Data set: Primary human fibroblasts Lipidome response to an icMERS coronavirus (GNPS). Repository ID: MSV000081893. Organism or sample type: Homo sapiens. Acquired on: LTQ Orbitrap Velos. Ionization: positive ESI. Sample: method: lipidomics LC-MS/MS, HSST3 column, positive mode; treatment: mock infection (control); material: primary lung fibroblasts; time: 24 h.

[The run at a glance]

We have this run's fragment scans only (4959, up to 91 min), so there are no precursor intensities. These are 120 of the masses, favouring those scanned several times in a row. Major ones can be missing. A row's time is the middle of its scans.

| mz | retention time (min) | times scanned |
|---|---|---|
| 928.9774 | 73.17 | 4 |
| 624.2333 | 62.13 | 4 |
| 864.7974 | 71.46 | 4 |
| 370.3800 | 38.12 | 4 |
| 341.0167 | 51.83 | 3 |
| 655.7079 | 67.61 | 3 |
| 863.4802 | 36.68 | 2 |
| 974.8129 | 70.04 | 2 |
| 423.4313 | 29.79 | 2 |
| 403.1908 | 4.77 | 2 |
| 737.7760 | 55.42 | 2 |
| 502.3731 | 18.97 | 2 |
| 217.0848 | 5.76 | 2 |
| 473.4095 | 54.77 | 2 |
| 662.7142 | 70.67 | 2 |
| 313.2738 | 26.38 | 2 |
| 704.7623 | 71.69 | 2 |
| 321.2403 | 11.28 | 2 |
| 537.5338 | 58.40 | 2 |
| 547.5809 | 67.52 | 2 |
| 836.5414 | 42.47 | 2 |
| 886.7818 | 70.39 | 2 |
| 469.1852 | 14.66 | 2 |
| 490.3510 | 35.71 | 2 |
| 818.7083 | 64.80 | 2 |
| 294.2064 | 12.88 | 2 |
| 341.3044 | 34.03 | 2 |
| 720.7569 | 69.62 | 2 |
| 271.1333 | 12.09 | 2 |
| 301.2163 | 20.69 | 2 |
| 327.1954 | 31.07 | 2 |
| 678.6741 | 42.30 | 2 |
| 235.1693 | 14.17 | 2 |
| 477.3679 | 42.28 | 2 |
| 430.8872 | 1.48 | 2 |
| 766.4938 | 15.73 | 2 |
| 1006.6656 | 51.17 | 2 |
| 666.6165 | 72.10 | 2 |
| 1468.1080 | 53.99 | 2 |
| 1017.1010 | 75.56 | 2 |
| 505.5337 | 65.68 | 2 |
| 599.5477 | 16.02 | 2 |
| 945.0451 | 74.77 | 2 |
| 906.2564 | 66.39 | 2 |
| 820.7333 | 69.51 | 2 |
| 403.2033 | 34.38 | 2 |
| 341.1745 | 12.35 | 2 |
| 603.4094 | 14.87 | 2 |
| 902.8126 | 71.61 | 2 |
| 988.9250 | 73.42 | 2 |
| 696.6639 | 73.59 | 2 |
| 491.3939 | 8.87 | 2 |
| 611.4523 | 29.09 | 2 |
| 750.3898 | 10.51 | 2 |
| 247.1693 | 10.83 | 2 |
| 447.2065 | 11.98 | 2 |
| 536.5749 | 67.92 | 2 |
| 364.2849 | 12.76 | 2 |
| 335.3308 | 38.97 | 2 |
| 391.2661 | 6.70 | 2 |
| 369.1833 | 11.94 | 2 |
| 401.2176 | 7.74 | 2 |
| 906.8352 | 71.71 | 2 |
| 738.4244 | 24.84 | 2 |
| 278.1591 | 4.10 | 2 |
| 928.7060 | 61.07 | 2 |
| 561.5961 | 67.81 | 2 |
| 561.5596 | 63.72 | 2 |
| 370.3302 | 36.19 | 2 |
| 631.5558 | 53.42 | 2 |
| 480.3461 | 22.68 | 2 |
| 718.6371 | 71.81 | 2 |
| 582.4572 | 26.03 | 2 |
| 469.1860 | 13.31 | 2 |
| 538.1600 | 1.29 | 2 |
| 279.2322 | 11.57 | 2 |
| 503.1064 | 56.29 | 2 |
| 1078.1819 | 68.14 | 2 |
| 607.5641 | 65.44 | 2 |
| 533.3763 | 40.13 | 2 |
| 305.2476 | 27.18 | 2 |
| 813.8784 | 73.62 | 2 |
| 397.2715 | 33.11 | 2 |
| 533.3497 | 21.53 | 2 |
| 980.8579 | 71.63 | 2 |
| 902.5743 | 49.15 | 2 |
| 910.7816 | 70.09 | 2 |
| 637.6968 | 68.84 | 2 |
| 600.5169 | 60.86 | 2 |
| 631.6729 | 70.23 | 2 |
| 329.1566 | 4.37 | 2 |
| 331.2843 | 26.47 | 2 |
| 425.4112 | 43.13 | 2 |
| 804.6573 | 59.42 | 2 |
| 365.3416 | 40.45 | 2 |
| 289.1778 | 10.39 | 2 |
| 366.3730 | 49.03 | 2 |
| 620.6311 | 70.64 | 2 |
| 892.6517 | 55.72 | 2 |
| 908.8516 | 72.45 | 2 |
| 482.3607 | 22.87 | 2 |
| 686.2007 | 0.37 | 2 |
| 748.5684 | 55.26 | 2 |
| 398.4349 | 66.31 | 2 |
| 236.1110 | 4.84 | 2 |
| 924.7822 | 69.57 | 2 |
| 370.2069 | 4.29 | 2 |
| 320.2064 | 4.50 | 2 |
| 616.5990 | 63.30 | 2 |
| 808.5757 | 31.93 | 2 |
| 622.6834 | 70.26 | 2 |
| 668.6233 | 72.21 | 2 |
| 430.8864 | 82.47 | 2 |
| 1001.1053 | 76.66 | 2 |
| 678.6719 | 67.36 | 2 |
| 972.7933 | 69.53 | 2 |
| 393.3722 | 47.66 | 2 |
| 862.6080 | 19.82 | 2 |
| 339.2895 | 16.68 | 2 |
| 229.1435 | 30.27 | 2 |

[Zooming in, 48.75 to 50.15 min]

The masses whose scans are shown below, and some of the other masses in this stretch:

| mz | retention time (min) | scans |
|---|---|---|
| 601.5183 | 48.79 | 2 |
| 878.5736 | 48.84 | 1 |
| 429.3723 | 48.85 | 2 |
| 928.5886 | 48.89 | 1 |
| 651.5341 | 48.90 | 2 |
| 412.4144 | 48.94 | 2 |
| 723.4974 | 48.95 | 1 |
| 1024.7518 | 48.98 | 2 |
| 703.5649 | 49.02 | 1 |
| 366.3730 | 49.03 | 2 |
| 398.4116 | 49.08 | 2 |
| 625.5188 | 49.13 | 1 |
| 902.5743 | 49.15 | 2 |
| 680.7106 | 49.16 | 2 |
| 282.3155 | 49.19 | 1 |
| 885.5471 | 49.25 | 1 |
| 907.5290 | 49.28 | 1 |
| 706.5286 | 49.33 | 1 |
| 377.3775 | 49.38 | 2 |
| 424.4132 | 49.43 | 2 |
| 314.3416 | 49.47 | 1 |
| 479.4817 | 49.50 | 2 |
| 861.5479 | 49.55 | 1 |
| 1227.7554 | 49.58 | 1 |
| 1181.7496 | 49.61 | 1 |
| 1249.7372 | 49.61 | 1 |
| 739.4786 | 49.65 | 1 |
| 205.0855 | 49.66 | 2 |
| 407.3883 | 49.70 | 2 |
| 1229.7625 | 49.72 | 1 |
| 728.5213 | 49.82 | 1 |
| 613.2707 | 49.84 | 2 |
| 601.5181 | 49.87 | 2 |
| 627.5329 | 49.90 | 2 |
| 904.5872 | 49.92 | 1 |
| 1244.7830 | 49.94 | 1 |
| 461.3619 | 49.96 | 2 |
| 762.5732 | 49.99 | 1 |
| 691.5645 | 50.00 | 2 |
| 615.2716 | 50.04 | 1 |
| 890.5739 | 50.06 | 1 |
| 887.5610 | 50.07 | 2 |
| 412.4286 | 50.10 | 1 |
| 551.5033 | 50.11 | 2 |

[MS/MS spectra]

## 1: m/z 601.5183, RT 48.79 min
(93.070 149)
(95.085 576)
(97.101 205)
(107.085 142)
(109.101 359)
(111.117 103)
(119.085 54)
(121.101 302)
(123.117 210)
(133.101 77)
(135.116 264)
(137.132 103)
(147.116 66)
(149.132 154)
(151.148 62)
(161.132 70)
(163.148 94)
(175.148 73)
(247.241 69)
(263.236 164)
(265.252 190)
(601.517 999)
C39H69O4+; most likely C39H70O5 as [M+H-H2O]+. No structure assigned. Confidence 0.84.
Annotated peaks:
- m/z 93.070 C7H9+
- m/z 95.085 C7H11+
- m/z 97.101 C7H13+
- m/z 107.085 C8H11+
- m/z 109.101 C8H13+
- m/z 111.117 C8H15+
- m/z 119.085 C9H11+
- m/z 121.101 C9H13+
- m/z 123.117 C9H15+
- m/z 133.101 C10H13+
- m/z 135.116 C10H15+
- m/z 137.132 C10H17+
- m/z 147.116 C11H15+
- m/z 149.132 C11H17+
- m/z 151.148 C11H19+
- m/z 161.132 C12H17+
- m/z 163.148 C12H19+
- m/z 175.148 C13H19+
- m/z 247.241 C18H31+
- m/z 263.236 C18H31O+
- m/z 265.252 C18H33O+
- m/z 601.517 precursor

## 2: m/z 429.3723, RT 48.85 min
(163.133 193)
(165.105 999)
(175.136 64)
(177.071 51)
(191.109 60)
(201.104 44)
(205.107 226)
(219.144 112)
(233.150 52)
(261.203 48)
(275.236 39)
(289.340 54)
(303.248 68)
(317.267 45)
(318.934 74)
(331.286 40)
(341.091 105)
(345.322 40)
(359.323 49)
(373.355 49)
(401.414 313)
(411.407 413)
Ion formula C29H49O2+; adduct and structure open. A better scan would help confirm this. Much of the strong signal is not assigned to this ion.

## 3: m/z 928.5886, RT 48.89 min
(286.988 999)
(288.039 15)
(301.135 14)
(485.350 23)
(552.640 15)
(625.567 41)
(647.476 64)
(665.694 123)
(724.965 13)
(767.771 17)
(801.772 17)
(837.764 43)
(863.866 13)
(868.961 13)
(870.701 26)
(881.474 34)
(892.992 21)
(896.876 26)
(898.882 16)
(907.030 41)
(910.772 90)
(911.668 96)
Tentative composition C49H87NO13P+.

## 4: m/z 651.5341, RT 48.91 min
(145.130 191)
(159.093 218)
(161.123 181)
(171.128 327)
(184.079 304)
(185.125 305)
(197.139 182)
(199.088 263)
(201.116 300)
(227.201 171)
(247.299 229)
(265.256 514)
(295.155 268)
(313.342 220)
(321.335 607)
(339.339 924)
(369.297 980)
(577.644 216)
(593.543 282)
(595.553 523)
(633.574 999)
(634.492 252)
Tentative composition C43H71O4+. A better scan would help confirm this.

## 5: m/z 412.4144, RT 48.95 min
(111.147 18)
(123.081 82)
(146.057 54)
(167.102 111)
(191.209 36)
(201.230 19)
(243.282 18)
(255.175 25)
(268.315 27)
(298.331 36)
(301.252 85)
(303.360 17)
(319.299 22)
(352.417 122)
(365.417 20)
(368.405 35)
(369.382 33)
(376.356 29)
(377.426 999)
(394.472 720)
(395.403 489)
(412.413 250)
Tentative composition C26H54NO2+. A better scan would help confirm this. Much of the strong signal is not assigned to this ion.

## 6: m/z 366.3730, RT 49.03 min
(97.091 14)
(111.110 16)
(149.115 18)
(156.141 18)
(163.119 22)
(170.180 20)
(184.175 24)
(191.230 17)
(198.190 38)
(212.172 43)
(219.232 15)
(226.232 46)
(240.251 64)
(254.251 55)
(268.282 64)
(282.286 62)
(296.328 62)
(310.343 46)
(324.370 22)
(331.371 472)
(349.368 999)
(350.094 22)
C24H48NO+; most likely C24H47NO as [M+H]+. No structure assigned. Confidence 0.91. Likely class: Fatty Acyls. A better scan would help confirm this.
Annotated peaks:
- m/z 296.328 C20H42N+ (loss of C4H6O)

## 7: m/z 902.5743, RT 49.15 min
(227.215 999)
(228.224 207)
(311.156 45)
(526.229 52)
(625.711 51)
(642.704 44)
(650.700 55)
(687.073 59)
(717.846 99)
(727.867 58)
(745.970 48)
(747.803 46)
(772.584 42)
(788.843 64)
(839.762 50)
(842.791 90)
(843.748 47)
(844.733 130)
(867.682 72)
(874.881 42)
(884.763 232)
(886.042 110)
Tentative composition C47H85NO13P+. Another ion of the same compound would help confirm this. Much of the strong signal is not assigned to this ion.

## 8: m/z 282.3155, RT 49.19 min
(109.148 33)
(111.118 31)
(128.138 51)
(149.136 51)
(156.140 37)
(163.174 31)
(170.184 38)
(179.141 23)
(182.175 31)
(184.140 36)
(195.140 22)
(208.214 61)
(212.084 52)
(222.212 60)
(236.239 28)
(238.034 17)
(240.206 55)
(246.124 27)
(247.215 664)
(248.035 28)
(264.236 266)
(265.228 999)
Tentative composition C19H40N+. A better scan would help confirm this.

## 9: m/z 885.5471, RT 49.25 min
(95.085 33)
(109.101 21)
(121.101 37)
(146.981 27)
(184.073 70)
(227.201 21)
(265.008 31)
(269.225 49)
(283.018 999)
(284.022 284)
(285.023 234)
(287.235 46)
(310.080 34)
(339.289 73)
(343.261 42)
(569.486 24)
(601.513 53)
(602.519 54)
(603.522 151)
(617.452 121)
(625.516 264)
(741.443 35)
Tentative composition C47H82O13P+. Confidence 0.67.
Annotated peaks:
- m/z 269.225 C20H29+
- m/z 283.018 C8H12O9P+
- m/z 287.235 C20H31O+
- m/z 339.289 C21H39O3+
- m/z 343.261 C23H35O2+
- m/z 617.452 C34H66O7P+

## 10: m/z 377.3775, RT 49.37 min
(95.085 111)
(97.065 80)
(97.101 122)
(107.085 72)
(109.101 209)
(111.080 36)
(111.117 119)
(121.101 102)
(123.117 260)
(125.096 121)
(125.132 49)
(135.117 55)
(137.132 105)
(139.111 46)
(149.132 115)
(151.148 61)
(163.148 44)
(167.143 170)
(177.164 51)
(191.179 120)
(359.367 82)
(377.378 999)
Tentative composition C26H49O+. Confidence 0.81.
Annotated peaks:
- m/z 95.085 C7H11+
- m/z 97.065 C6H9O+
- m/z 97.101 C7H13+
- m/z 107.085 C8H11+
- m/z 109.101 C8H13+
- m/z 111.080 C7H11O+
- m/z 111.117 C8H15+
- m/z 121.101 C9H13+
- m/z 123.117 C9H15+
- m/z 125.096 C8H13O+
- m/z 125.132 C9H17+
- m/z 135.117 C10H15+
- m/z 137.132 C10H17+
- m/z 139.111 C9H15O+
- m/z 149.132 C11H17+
- m/z 151.148 C11H19+
- m/z 163.148 C12H19+
- m/z 167.143 C11H19O+
- m/z 177.164 C13H21+
- m/z 191.179 C14H23+ (loss of C12H26O)
- m/z 359.367 C26H47+ (loss of H2O)
- m/z 377.378 precursor

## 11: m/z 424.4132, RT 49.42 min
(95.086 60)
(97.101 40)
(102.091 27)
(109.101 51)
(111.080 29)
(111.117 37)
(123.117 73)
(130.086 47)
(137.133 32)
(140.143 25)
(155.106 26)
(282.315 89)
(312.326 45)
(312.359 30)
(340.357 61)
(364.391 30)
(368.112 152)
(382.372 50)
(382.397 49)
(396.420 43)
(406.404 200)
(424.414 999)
Ion formula C27H54NO2+; adduct and structure open. A better scan would help confirm this. Confidence 0.92.
Annotated peaks:
- m/z 95.086 C7H11+
- m/z 97.101 C7H13+
- m/z 102.091 C5H12NO+
- m/z 109.101 C8H13+
- m/z 111.080 C7H11O+
- m/z 111.117 C8H15+
- m/z 123.117 C9H15+
- m/z 130.086 C6H12NO2+
- m/z 137.133 C10H17+
- m/z 140.143 C9H18N+
- m/z 155.106 C9H15O2+
- m/z 282.315 C19H40N+ (loss of C8H14O2)
- m/z 312.326 C20H42NO+ (loss of C7H12O)
- m/z 312.359 C21H46N+ (loss of C6H8O2)
- m/z 340.357 C22H46NO+ (loss of C5H8O)
- m/z 364.391 C25H50N+ (loss of C2H4O2)
- m/z 396.420 C26H54NO+ (loss of CO)
- m/z 406.404 C27H52NO+ (loss of H2O)
- m/z 424.414 precursor

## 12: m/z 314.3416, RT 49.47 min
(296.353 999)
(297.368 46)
Tentative composition C20H44NO+. A better scan would help confirm this.

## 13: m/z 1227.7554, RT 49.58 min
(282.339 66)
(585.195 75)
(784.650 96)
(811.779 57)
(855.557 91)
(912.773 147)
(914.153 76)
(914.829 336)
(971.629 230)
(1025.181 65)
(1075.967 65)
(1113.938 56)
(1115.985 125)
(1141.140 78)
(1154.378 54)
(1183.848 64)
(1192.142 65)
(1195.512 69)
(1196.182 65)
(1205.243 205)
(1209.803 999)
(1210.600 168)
Tentative composition C60H111N2O23+. Another ion of the same compound would help confirm this. Much of the strong signal is not assigned to this ion.

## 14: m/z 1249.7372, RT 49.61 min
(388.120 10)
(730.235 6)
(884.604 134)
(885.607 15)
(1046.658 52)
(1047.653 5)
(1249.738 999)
Tentatively CCCCCCCCCCCCCC=CC(O)C(COC1OC(CO)C(OC2OC(CO)C(OC3OC(CO)C(O)C(O)C3NC(C)=O)C(OC3OC(CO)C(O)C(O)C3O)C2O)C(O)C1O)NC(=O)CCCCCCCCCCCCCCC or a related isomer (C60H110N2O23, [M+Na]+). Confidence 0.52. Likely class: Sphingolipids.
Annotated peaks:
- m/z 1046.658 C52H97NNaO18+
- m/z 1249.738 precursor

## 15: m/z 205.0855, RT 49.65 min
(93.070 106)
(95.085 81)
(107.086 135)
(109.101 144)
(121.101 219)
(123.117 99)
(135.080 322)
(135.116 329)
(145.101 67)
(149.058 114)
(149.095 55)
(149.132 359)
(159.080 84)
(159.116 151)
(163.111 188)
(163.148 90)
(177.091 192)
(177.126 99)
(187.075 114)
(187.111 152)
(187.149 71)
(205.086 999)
Ion formula C12H13O3+; adduct and structure open.

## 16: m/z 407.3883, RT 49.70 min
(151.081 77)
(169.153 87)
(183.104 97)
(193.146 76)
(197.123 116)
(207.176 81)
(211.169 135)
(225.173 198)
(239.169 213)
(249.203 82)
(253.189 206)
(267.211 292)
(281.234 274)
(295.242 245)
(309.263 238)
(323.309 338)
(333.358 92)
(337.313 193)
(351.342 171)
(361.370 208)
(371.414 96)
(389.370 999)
Ion formula C27H51O2+; adduct and structure open. A better scan would help confirm this. Much of the strong signal is not assigned to this ion.

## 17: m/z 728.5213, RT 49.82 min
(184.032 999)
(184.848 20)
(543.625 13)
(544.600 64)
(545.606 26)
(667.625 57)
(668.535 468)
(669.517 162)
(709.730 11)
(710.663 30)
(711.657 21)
A weak lead: PC 32:3, C40H74NO8P, [M+H]+. Confidence 0.59.

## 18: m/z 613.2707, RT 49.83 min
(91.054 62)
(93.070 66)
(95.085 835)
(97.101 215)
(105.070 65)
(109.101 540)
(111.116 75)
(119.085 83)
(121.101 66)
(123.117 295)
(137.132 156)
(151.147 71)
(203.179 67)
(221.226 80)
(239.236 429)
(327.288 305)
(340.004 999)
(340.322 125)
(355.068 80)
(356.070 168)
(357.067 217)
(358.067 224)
Fragments with one fitting formula: 111.116 C8H15+, 97.101 C7H13+.

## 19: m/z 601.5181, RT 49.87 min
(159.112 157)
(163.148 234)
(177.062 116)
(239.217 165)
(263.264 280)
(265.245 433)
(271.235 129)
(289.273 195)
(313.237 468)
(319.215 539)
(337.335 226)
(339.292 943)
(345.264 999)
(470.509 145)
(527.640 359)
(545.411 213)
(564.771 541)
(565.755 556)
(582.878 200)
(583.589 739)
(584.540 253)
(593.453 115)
Tentative composition C39H69O4+.

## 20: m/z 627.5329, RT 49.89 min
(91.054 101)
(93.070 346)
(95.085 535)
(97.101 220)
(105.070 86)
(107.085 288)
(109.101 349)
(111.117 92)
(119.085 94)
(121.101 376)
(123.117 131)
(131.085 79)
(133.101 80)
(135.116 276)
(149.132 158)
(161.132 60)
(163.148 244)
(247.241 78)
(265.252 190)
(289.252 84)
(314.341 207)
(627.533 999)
C41H71O4+; most likely C41H72O5 as [M+H-H2O]+. No structure assigned. Confidence 0.99. Likely class: Glycerolipids.
Annotated peaks:
- m/z 91.054 C7H7+
- m/z 93.070 C7H9+
- m/z 95.085 C7H11+
- m/z 97.101 C7H13+
- m/z 105.070 C8H9+
- m/z 107.085 C8H11+
- m/z 109.101 C8H13+
- m/z 111.117 C8H15+
- m/z 119.085 C9H11+
- m/z 121.101 C9H13+
- m/z 123.117 C9H15+
- m/z 131.085 C10H11+
- m/z 133.101 C10H13+
- m/z 135.116 C10H15+
- m/z 149.132 C11H17+
- m/z 161.132 C12H17+
- m/z 163.148 C12H19+
- m/z 247.241 C18H31+
- m/z 265.252 C18H33O+
- m/z 289.252 C20H33O+
- m/z 627.533 precursor

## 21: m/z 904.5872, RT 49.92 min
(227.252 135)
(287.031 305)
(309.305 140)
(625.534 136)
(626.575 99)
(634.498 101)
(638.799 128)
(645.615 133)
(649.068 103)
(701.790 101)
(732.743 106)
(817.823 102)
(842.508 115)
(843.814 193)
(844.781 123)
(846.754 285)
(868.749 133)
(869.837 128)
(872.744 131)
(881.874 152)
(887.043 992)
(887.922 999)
Tentative composition C47H87NO13P+. Much of the strong signal is not assigned to this ion.

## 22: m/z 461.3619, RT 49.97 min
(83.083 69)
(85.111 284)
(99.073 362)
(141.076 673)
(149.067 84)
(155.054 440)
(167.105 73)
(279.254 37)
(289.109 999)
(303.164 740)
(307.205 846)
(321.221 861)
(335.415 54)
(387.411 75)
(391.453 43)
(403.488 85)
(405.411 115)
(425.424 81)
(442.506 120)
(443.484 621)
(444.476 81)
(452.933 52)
Ion formula C29H49O4+; adduct and structure open. A better scan would help confirm this. Much of the strong signal is not assigned to this ion.

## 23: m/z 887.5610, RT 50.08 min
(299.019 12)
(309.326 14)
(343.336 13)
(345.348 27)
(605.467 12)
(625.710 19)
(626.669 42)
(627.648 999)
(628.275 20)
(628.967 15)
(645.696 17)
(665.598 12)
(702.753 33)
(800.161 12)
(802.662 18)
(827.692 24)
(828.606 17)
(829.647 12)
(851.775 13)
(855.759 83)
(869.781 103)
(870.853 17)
C47H84O13P+; most likely C47H83O13P as [M+H]+. No structure assigned. Confidence 0.90. Likely class: Glycerophospholipids. A better scan would help confirm this.

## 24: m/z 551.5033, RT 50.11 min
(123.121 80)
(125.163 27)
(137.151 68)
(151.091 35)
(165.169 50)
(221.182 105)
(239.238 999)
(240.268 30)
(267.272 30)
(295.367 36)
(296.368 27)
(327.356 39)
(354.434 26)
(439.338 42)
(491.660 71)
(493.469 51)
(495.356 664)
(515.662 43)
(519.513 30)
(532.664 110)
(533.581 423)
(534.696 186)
Tentative composition C35H67O4+.

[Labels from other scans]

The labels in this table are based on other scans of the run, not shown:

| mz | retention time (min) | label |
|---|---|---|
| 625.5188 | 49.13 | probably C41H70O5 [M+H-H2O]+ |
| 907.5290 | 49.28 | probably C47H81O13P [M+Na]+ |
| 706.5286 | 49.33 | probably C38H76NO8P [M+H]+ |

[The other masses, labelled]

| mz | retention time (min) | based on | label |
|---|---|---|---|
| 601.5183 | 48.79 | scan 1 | probably C39H70O5 [M+H-H2O]+ |
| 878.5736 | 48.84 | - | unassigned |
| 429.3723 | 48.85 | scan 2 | probably C29H49O2+ (the spectrum may be mixed) |
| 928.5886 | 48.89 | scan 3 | tentatively C49H87NO13P+ |
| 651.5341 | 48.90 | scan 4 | tentatively C43H71O4+ |
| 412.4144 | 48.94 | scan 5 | tentatively C26H54NO2+ (the spectrum may be mixed) |
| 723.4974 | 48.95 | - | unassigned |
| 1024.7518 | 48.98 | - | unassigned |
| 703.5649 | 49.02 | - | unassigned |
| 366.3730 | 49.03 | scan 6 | probably C24H47NO [M+H]+ |
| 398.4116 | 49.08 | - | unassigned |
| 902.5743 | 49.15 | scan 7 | tentatively C47H85NO13P+ (the spectrum may be mixed) |
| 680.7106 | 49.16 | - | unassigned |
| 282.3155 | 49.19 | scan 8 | tentatively C19H40N+ |
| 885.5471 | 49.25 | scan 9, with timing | probably [M+H]+ of the molecule that gives 907.5290 (C47H81O13P) |
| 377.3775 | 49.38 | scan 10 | tentatively C26H49O+ |
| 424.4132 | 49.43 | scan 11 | probably C27H54NO2+ |
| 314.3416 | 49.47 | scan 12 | tentatively C20H44NO+ |
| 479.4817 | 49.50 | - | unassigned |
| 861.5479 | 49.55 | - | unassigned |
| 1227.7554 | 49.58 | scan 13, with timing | probably [M+H]+ of the molecule that gives 1249.7372 (C60H110N2O23) |
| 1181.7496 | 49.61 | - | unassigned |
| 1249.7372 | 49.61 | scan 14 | tentatively CCCCCCCCCCCCCC=CC(O)C(COC1OC(CO)C(OC2OC(CO)C(OC3OC(CO)C(O)C(O)C3NC(C)=O)C(OC3OC(CO)C(O)C(O)C3O)C2O)C(O)C1O)NC(=O)CCCCCCCCCCCCCCC or an isomer, C60H110N2O23 [M+Na]+ |
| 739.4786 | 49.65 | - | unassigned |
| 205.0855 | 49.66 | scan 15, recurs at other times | probably C12H13O3+ (perhaps background, or a peak's tail) |
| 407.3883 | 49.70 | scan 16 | probably C27H51O2+ (the spectrum may be mixed) |
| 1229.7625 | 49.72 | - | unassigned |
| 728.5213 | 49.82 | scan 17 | tentatively PC 32:3, C40H74NO8P [M+H]+ |
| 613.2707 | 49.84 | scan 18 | unassigned |
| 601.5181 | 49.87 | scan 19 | tentatively C39H69O4+ |
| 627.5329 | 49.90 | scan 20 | probably C41H72O5 [M+H-H2O]+ |
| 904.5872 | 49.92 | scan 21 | tentatively C47H87NO13P+ (the spectrum may be mixed) |
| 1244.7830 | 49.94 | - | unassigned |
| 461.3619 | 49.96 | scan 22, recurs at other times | probably C29H49O4+ (the spectrum may be mixed) (perhaps background, or a peak's tail) |
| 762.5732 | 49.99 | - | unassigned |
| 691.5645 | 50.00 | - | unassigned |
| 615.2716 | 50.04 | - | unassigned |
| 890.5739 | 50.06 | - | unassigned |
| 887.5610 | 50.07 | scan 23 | probably C47H83O13P [M+H]+ |
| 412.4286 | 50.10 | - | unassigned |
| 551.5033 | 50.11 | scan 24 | tentatively C35H67O4+ |

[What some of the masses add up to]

- At 49.28 min, 2 masses probably come from one molecule, C47H81O13P: 907.5290 [M+Na]+ and 885.5471 [M+H]+.
- At 49.61 min, 2 masses probably come from one molecule, tentatively CCCCCCCCCCCCCC=CC(O)C(COC1OC(CO)C(OC2OC(CO)C(OC3OC(CO)C(O)C(O)C3NC(C)=O)C(OC3OC(CO)C(O)C(O)C3O)C2O)C(O)C1O)NC(=O)CCCCCCCCCCCCCCC or an isomer (C60H110N2O23): 1249.7372 [M+Na]+ and 1227.7554 [M+H]+.